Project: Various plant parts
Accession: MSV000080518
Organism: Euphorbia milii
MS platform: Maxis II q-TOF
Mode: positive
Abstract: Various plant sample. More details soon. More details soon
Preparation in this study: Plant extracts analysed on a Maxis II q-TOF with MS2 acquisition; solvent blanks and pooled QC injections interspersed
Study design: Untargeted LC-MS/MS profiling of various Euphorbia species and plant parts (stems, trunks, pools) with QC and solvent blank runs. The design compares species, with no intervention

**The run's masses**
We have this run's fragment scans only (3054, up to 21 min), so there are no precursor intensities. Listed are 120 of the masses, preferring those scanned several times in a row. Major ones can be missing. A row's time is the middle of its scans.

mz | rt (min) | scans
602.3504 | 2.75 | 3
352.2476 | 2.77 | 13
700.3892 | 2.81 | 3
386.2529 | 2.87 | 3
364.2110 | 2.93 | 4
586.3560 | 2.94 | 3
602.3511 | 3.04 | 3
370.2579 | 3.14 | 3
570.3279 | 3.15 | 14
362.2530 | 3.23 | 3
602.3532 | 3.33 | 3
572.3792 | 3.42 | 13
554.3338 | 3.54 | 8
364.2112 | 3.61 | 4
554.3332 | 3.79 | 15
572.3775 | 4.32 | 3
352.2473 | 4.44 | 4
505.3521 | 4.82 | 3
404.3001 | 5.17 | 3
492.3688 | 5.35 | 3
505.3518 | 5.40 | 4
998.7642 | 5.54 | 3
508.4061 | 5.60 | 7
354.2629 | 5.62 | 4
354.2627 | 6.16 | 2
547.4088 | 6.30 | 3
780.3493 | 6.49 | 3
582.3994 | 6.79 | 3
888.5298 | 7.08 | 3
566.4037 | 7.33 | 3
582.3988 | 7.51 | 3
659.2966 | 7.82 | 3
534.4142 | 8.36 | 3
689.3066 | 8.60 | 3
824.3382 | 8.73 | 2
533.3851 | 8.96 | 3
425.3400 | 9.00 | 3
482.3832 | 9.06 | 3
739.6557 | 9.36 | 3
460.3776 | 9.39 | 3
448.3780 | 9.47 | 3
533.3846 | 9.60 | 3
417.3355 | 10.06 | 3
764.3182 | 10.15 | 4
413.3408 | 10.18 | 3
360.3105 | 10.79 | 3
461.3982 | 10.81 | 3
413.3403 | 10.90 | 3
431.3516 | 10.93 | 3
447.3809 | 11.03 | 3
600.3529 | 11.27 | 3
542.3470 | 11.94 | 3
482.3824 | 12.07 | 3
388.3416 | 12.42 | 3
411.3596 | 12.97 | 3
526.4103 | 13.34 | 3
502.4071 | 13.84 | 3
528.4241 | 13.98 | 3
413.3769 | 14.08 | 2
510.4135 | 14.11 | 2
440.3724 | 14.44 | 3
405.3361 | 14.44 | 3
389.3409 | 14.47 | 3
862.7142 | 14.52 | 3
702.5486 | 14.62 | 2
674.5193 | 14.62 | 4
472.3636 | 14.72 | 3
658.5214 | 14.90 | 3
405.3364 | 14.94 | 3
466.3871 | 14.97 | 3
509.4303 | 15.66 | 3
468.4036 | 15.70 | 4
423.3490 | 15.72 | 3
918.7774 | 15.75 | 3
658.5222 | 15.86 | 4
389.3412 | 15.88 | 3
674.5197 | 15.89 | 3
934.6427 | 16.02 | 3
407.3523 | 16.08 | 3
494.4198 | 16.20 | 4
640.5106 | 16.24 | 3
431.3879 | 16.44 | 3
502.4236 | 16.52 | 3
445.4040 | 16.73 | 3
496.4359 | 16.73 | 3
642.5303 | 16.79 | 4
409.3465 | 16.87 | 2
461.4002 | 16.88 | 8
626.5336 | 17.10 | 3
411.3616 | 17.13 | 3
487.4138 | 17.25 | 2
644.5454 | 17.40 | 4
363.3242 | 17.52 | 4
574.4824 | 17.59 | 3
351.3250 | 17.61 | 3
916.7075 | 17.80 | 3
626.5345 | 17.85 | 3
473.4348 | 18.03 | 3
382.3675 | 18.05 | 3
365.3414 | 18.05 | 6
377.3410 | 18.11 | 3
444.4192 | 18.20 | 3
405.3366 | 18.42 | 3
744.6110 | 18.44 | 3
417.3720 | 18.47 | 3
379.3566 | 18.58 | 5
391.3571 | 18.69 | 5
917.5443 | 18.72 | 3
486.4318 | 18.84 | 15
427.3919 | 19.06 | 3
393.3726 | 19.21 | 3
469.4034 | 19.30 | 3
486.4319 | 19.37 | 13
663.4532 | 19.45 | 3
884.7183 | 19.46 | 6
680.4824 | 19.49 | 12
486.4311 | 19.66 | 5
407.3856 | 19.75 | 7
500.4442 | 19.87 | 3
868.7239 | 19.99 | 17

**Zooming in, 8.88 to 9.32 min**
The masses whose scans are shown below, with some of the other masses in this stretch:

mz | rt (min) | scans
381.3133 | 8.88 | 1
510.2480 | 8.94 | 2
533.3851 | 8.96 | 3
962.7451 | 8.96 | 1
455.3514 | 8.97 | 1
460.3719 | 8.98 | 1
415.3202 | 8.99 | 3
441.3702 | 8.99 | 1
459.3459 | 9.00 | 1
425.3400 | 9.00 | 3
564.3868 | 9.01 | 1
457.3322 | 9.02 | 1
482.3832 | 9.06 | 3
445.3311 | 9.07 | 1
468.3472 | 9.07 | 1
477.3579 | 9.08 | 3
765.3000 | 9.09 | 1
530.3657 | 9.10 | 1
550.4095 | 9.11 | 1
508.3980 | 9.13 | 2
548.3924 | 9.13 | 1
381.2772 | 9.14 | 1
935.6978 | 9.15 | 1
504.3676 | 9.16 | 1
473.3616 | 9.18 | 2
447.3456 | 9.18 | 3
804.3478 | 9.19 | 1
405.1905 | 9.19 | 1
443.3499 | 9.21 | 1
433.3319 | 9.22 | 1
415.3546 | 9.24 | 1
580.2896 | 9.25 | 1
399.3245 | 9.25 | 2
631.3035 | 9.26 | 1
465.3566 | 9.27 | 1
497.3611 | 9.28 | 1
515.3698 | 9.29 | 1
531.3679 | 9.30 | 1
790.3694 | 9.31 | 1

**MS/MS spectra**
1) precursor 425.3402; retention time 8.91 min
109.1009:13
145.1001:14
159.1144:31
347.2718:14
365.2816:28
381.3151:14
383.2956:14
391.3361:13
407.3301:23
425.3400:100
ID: The ion is C29H45O2+. A better scan would help confirm this. Estimated probability 0.93.
Assigned peaks:
425.3400: C29H45O2+ (precursor)
407.3301: C29H43O+ loss of H2O
383.2956: C26H39O2+ loss of C3H6
381.3151: C27H41O+ loss of C2H4O
365.2816: C26H37O+ loss of C3H8O
347.2718: C26H35+
145.1001: C11H13+
109.1009: C8H13+

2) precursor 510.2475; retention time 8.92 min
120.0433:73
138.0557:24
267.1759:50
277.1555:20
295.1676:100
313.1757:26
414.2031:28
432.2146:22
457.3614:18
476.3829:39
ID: C29H36NO7+; most likely C29H35NO7 as [M+H]+. No structure assigned. Estimated probability 0.79. Likely class: Prenol lipids.
Assigned peaks:
432.2146: C27H30NO4+ loss of C2H6O3
414.2031: C27H28NO3+
313.1757: C20H25O3+ loss of C9H11NO4
295.1676: C20H23O2+
277.1555: C20H21O+
267.1759: C19H23O+
138.0557: C7H8NO2+
120.0433: C7H6NO+

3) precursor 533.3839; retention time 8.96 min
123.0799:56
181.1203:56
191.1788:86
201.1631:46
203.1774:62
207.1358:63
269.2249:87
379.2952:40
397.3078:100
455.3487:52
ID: The ion is C32H53O6+. Estimated probability 0.98.
Assigned peaks:
455.3487: C30H47O3+ loss of C2H6O3
397.3078: C27H41O2+ loss of C5H12O4
269.2249: C20H29+
207.1358: C13H19O2+
203.1774: C15H23+
201.1631: C15H21+
191.1788: C14H23+
181.1203: C11H17O2+
123.0799: C8H11O+

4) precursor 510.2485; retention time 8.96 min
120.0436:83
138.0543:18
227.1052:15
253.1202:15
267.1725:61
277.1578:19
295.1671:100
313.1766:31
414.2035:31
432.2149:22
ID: C29H36NO7+; most likely C29H35NO7 as [M+H]+. No structure assigned. Estimated probability 0.82.
Assigned peaks:
432.2149: C27H30NO4+ loss of C2H6O3
414.2035: C27H28NO3+
313.1766: C20H25O3+ loss of C9H11NO4
295.1671: C20H23O2+
277.1578: C20H21O+
267.1725: C19H23O+
253.1202: C17H17O2+
227.1052: C15H15O2+
138.0543: C7H8NO2+
120.0436: C7H6NO+

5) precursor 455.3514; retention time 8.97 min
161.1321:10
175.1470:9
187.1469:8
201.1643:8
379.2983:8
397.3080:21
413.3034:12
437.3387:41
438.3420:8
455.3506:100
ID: The ion is C30H47O3+. A better scan would help confirm this. Estimated probability 0.90.
Assigned peaks:
455.3506: C30H47O3+ (precursor)
437.3387: C30H45O2+ loss of H2O
413.3034: C27H41O3+ loss of C3H6
397.3080: C27H41O2+ loss of C3H6O
379.2983: C27H39O+ loss of C3H8O2
201.1643: C15H21+
187.1469: C14H19+
175.1470: C13H19+

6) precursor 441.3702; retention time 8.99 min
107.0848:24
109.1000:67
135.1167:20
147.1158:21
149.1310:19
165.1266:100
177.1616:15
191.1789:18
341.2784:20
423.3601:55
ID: The ion is C30H49O2+. Estimated probability 0.99.
Assigned peaks:
423.3601: C30H47O+ loss of H2O
191.1789: C14H23+
177.1616: C13H21+
165.1266: C11H17O+
147.1158: C11H15+
135.1167: C10H15+
109.1000: C8H13+
107.0848: C8H11+

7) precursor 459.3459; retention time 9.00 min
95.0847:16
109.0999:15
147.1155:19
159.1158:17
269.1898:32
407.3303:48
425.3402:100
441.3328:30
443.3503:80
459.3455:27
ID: Ion formula probably C29H47O4+. Estimated probability 0.81.
Assigned peaks:
459.3455: C29H47O4+ (precursor)
441.3328: C29H45O3+ loss of H2O
269.1898: C19H25O+ loss of C10H22O3
159.1158: C12H15+
147.1155: C11H15+
109.0999: C8H13+
95.0847: C7H11+

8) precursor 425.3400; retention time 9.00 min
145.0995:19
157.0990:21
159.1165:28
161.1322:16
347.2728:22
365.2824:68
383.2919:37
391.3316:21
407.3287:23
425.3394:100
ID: Ion formula probably C29H45O2+. Estimated probability 0.84.
Assigned peaks:
425.3394: C29H45O2+ (precursor)
407.3287: C29H43O+ loss of H2O
383.2919: C26H39O2+ loss of C3H6
365.2824: C26H37O+ loss of C3H8O
347.2728: C26H35+
159.1165: C12H15+
157.0990: C12H13+
145.0995: C11H13+

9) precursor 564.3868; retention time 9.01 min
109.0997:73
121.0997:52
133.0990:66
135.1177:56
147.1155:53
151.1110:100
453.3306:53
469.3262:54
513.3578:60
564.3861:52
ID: Ion formula probably C32H54NO7+. A better scan would help confirm this. Estimated probability 0.57.
Assigned peaks:
564.3861: C32H54NO7+ (precursor)
469.3262: C30H45O4+
453.3306: C30H45O3+
151.1110: C10H15O+
147.1155: C11H15+
135.1177: C10H15+
109.0997: C8H13+

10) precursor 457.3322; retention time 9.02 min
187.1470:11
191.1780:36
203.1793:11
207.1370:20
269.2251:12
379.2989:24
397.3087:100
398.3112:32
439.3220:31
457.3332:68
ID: Ion formula probably C29H45O4+. Estimated probability 0.87.
Assigned peaks:
457.3332: C29H45O4+ (precursor)
439.3220: C29H43O3+ loss of H2O
397.3087: C27H41O2+ loss of C2H4O2
379.2989: C27H39O+ loss of C2H6O3
269.2251: C20H29+ loss of C9H16O4
207.1370: C13H19O2+
203.1793: C15H23+
191.1780: C14H23+
187.1470: C14H19+

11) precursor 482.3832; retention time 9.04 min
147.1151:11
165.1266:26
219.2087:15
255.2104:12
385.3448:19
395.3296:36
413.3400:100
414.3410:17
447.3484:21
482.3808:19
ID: C28H52NO5+; most likely C28H48O5 as [M+NH4]+. No structure assigned.

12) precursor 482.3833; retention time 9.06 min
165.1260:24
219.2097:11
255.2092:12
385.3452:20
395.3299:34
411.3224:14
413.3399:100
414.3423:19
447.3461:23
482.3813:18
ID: C28H52NO5+; most likely C28H48O5 as [M+NH4]+. No structure assigned.

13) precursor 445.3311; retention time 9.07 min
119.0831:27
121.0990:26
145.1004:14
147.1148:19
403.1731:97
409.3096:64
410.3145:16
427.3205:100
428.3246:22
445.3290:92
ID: Ion formula probably C28H45O4+. Estimated probability 0.81.
Assigned peaks:
445.3290: C28H45O4+ (precursor)
427.3205: C28H43O3+ loss of H2O
409.3096: C28H41O2+ loss of 2 H2O
147.1148: C11H15+
145.1004: C11H13+

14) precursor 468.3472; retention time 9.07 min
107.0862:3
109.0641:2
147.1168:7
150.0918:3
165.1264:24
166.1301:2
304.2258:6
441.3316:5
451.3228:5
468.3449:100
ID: Ion formula probably C30H46NO3+. This ion alone may not settle the call. Estimated probability 0.70.
Assigned peaks:
468.3449: C30H46NO3+ (precursor)
451.3228: C30H43O3+ loss of NH3
441.3316: C29H45O3+ loss of HCN
304.2258: C19H30NO2+ loss of C11H16O
165.1264: C11H17O+
150.0918: C9H12NO+
147.1168: C11H15+
109.0641: C7H9O+
107.0862: C8H11+

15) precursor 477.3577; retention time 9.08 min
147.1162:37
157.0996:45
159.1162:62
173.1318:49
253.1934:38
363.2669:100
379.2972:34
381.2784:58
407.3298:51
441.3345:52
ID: C29H49O5+; most likely C29H48O5 as [M+H]+. No structure assigned. Estimated probability 0.91. Likely class: Steroids and steroid derivatives.
Assigned peaks:
441.3345: C29H45O3+ loss of 2 H2O
381.2784: C26H37O2+
379.2972: C27H39O+
363.2669: C26H35O+
253.1934: C19H25+
173.1318: C13H17+
159.1162: C12H15+
157.0996: C12H13+
147.1162: C11H15+

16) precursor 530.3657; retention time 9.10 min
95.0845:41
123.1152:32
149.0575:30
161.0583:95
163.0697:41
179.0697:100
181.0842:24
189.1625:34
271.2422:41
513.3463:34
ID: Unknown.

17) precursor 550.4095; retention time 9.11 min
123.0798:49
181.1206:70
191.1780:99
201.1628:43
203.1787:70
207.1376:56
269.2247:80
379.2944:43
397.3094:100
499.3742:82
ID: Ion formula probably C32H56NO6+. A better scan would help confirm this. Estimated probability 0.87.
Assigned peaks:
269.2247: C20H29+
207.1376: C13H19O2+
203.1787: C15H23+
201.1628: C15H21+
191.1780: C14H23+
181.1206: C11H17O2+
123.0798: C8H11O+

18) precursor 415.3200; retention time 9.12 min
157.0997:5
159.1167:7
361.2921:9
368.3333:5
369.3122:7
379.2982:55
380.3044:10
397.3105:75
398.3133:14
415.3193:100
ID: Level 3: related to the [M+H-H2O]+ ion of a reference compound, CC(CCC(=O)O)C1CCC2C3CC(=O)C4CC(O)CCC4(C)C3CCC12C, with +C3H6 (+42.0470 Da). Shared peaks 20, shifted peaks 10. Ion formula C27H43O3+. The scaffold is a hypothesis.
Assigned peaks:
415.3193: C27H43O3+ (precursor)
397.3105: C27H41O2+ loss of H2O
379.2982: C27H39O+ loss of 2 H2O
361.2921: C27H37+ loss of 3 H2O
159.1167: C12H15+
157.0997: C12H13+

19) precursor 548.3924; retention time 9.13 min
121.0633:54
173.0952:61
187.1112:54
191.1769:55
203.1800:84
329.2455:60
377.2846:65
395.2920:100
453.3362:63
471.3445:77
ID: C32H54NO6+; most likely C32H50O6 as [M+NH4]+. No structure assigned. Estimated probability 0.81.
Assigned peaks:
471.3445: C30H47O4+ loss of C2H7NO2
453.3362: C30H45O3+
377.2846: C20H41O6+ loss of C12H13N
329.2455: C22H33O2+
203.1800: C15H23+
191.1769: C14H23+
187.1112: C13H15O+
173.0952: C12H13O+
121.0633: C8H9O+

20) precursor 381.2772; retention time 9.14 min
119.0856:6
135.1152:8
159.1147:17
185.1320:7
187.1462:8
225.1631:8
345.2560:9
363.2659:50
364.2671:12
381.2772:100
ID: Neutral losses: H2O to 363.2659, 2 H2O to 345.2560. Candidate ion formulas, none certain: C26H37O2+ 0.64; C21H37N2O4+ 0.30. Assuming C26H37O2+: fragments: 363.2659 C26H35O+, 345.2560 C26H33+, 225.1631 C17H21+, 187.1462 C14H19+, 185.1320 C14H17+, 159.1147 C12H15+, 135.1152 C10H15+, 119.0856 C9H11+.

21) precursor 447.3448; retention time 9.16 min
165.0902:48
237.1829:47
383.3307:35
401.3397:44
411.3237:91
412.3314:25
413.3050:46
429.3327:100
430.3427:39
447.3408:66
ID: Ion formula probably C28H47O4+. Estimated probability 0.84.
Assigned peaks:
447.3408: C28H47O4+ (precursor)
429.3327: C28H45O3+ loss of H2O
413.3050: C27H41O3+
411.3237: C28H43O2+ loss of 2 H2O
401.3397: C27H45O2+ loss of CH2O2
383.3307: C27H43O+ loss of CH2O2 + H2O
237.1829: C15H25O2+
165.0902: C10H13O2+

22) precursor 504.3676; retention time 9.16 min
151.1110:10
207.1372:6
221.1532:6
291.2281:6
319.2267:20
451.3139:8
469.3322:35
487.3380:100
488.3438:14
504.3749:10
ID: C30H50NO5+; most likely C30H46O5 as [M+NH4]+. No structure assigned. Estimated probability 0.95.
Assigned peaks:
487.3380: C30H47O5+ loss of NH3
469.3322: C30H45O4+ loss of H2O + NH3
319.2267: C20H31O3+ loss of C10H19NO2
291.2281: C19H31O2+
221.1532: C14H21O2+
207.1372: C13H19O2+
151.1110: C10H15O+

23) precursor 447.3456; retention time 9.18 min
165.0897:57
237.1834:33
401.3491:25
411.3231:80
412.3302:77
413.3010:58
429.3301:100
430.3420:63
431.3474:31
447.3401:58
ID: Neutral losses: 2 H2O to 411.3231.

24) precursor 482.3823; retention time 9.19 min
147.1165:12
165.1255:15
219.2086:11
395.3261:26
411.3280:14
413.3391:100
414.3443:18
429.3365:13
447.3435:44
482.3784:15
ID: C28H52NO5+; most likely C28H48O5 as [M+NH4]+. No structure assigned.

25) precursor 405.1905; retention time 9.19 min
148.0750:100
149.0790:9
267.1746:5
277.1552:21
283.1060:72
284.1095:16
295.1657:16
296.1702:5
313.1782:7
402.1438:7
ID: Likely metal adduct ion. Estimated probability 0.57.

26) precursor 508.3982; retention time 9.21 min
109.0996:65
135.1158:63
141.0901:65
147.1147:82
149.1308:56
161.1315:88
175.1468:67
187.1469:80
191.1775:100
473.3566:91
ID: C30H54NO5+; most likely C30H50O5 as [M+NH4]+. No structure assigned. A better scan would help confirm this. Estimated probability 0.87.
Assigned peaks:
473.3566: C30H49O4+ loss of H2O + NH3
191.1775: C14H23+
187.1469: C14H19+
175.1468: C13H19+
147.1147: C11H15+
141.0901: C8H13O2+
135.1158: C10H15+
109.0996: C8H13+

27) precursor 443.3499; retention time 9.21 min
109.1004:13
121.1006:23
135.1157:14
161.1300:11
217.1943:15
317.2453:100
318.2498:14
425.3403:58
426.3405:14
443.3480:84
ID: The ion is C29H47O3+. Estimated probability 0.99.
Assigned peaks:
443.3480: C29H47O3+ (precursor)
425.3403: C29H45O2+ loss of H2O
317.2453: C21H33O2+ loss of C8H14O
217.1943: C16H25+
135.1157: C10H15+
109.1004: C8H13+

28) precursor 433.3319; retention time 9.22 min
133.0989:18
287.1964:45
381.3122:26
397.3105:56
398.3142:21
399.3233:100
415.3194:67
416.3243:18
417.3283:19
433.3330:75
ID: The ion is C27H45O4+.

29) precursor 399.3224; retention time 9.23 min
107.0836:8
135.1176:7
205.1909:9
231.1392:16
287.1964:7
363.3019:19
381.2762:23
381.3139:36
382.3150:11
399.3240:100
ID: The ion is C27H43O2+. A better scan would help confirm this. Estimated probability 0.96.
Ranked candidates for C27H42O2 [M+H]+:
CC1(C)C(=O)CCC2(C)C1CCC1(C)C2CCC2C3CCCC3(C=O)CCC21C (0.07)
CC1(C)CCC23CCC4(C)C(CCC5C6(C)CCC(=O)C6CCC54C)C2C1OC3 (0.03)
something else (0.90)
Assigned peaks:
399.3240: C27H43O2+ (precursor)
381.3139: C27H41O+ loss of H2O
363.3019: C27H39+ loss of 2 H2O
231.1392: C15H19O2+ loss of C12H24
135.1176: C10H15+
107.0836: C8H11+

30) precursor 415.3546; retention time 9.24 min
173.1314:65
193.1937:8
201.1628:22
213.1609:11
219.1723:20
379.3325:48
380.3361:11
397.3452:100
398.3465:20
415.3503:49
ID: Ion formula probably C28H47O2+. A better scan would help confirm this. Estimated probability 0.55.
Assigned peaks:
397.3452: C28H45O+ loss of H2O
379.3325: C28H43+ loss of 2 H2O
219.1723: C15H23O+ loss of C13H24O
213.1609: C16H21+
201.1628: C15H21+
193.1937: C14H25+
173.1314: C13H17+

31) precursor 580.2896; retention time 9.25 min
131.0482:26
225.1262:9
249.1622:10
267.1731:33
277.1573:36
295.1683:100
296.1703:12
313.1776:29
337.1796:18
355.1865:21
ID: Candidate ion formulas, none certain: C33H42NO8+ 0.18.

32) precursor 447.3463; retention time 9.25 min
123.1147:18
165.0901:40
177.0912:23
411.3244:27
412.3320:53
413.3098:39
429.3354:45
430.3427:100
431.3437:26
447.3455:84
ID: Ion formula probably C28H47O4+. Estimated probability 0.85.
Ranked candidates for C28H46O4 [M+H]+:
3,5,9-Trihydroxyergost-7-en-6-one, CC(C)C(C)CCC(C)C1CCC2C3=CC(=O)C4(O)CC(O)CCC4(C)C3(O)CCC21C (0.15)
CC(C)C(C)CCC(C)C1CCC(C2=CC(O)C3CC(O)CCC3(C)C2=O)C1(C)CC=O (0.11)
something else (0.74)
Assigned peaks:
447.3455: C28H47O4+ (precursor)
429.3354: C28H45O3+ loss of H2O
411.3244: C28H43O2+ loss of 2 H2O
177.0912: C11H13O2+
165.0901: C10H13O2+
123.1147: C9H15+

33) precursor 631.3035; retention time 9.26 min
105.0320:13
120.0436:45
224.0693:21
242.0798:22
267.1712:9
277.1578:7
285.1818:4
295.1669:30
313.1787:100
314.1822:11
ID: C36H43N2O8+; most likely C36H39NO8 as [M+NH4]+. No structure assigned. Estimated probability 0.85.
Assigned peaks:
277.1578: C20H21O+
242.0798: C14H12NO3+
224.0693: C14H10NO2+
120.0436: C7H6NO+
105.0320: C7H5O+

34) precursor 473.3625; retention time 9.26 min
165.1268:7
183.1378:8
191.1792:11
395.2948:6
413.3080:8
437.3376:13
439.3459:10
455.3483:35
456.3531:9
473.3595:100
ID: The ion is C30H49O4+. A better scan would help confirm this. Estimated probability 0.98.
Assigned peaks:
473.3595: C30H49O4+ (precursor)
455.3483: C30H47O3+ loss of H2O
437.3376: C30H45O2+ loss of 2 H2O
413.3080: C27H41O3+ loss of C3H8O
395.2948: C27H39O2+
191.1792: C14H23+
183.1378: C11H19O2+
165.1268: C11H17O+

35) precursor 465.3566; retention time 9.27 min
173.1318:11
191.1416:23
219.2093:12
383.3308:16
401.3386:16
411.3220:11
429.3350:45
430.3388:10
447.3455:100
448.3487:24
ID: C28H49O5+; most likely C28H48O5 as [M+H]+. No structure assigned. Estimated probability 0.79.
Assigned peaks:
447.3455: C28H47O4+ loss of H2O
429.3350: C28H45O3+ loss of 2 H2O
411.3220: C28H43O2+ loss of 3 H2O
401.3386: C27H45O2+ loss of CH2O2 + H2O
383.3308: C27H43O+
219.2093: C16H27+
191.1416: C13H19O+
173.1318: C13H17+

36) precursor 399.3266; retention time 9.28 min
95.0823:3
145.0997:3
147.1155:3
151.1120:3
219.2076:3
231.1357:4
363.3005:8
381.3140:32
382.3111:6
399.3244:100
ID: Ion formula probably C27H43O2+. Estimated probability 0.74.
Assigned peaks:
399.3244: C27H43O2+ (precursor)
381.3140: C27H41O+ loss of H2O
363.3005: C27H39+ loss of 2 H2O
231.1357: C15H19O2+ loss of C12H24
151.1120: C10H15O+
147.1155: C11H15+
145.0997: C11H13+

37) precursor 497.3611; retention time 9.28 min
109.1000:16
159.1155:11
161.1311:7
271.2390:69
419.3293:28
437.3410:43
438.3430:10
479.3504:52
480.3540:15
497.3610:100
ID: Ion formula probably C32H49O4+. Estimated probability 0.70.
Assigned peaks:
497.3610: C32H49O4+ (precursor)
479.3504: C32H47O3+ loss of H2O
437.3410: C30H45O2+ loss of C2H4O2
419.3293: C30H43O+ loss of C2H6O3
271.2390: C20H31+
159.1155: C12H15+
109.1000: C8H13+

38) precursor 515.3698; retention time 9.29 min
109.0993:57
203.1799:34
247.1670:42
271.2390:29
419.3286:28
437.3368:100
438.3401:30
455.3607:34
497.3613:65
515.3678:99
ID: Ion formula probably C32H51O5+. A better scan would help confirm this. Estimated probability 0.67.
Assigned peaks:
515.3678: C32H51O5+ (precursor)
497.3613: C32H49O4+ loss of H2O
437.3368: C30H45O2+ loss of C2H6O3
419.3286: C30H43O+
271.2390: C20H31+
247.1670: C16H23O2+
203.1799: C15H23+
109.0993: C8H13+

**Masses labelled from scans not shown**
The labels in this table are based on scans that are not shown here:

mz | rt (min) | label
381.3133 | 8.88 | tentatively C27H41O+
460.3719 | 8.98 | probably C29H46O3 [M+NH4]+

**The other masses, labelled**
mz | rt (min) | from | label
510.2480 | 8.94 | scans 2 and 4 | probably C29H35NO7 [M+H]+
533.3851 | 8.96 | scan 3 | C32H53O6+
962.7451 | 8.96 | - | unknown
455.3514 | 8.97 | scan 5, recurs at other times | probably C30H47O3+ (perhaps background, or a peak's tail)
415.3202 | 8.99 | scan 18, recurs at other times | C27H43O3+ (perhaps background, or a peak's tail)
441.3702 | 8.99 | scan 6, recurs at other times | C30H49O2+ (perhaps background, or a peak's tail)
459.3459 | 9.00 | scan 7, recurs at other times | tentatively C29H47O4+ (perhaps background, or a peak's tail)
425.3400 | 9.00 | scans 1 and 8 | probably C29H45O2+
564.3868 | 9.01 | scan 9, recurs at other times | tentatively C32H54NO7+ (perhaps background, or a peak's tail)
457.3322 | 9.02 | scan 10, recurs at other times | tentatively C29H45O4+ (perhaps background, or a peak's tail)
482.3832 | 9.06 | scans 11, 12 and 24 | probably C28H48O5 [M+NH4]+
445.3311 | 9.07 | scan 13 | tentatively C28H45O4+
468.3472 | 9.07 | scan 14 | tentatively C30H46NO3+
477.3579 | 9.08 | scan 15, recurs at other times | probably C29H48O5 [M+H]+ (perhaps background, or a peak's tail)
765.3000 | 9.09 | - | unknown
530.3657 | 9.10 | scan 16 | unknown
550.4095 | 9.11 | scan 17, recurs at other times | tentatively C32H56NO6+ (perhaps background, or a peak's tail)
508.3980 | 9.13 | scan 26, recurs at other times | probably C30H50O5 [M+NH4]+ (perhaps background, or a peak's tail)
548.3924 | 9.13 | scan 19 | probably C32H50O6 [M+NH4]+
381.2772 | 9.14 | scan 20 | unknown
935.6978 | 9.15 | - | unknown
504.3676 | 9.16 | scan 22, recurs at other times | probably C30H46O5 [M+NH4]+ (perhaps background, or a peak's tail)
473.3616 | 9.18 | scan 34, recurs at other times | probably C30H49O4+ (perhaps background, or a peak's tail)
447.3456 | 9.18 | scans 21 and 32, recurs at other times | tentatively C28H47O4+ (perhaps background, or a peak's tail)
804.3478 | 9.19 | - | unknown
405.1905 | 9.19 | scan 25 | probably a metal adduct ion
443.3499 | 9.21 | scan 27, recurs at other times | C29H47O3+ (perhaps background, or a peak's tail)
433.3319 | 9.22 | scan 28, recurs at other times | probably C27H45O4+ (perhaps background, or a peak's tail)
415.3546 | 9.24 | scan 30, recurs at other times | tentatively C28H47O2+ (perhaps background, or a peak's tail)
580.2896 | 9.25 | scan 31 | unknown
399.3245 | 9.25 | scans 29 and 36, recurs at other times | probably C27H43O2+ (perhaps background, or a peak's tail)
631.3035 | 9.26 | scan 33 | probably C36H39NO8 [M+NH4]+
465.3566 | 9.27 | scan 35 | probably C28H48O5 [M+H]+
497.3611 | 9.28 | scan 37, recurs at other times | tentatively C32H49O4+ (perhaps background, or a peak's tail)
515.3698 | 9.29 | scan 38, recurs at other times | tentatively C32H51O5+ (perhaps background, or a peak's tail)
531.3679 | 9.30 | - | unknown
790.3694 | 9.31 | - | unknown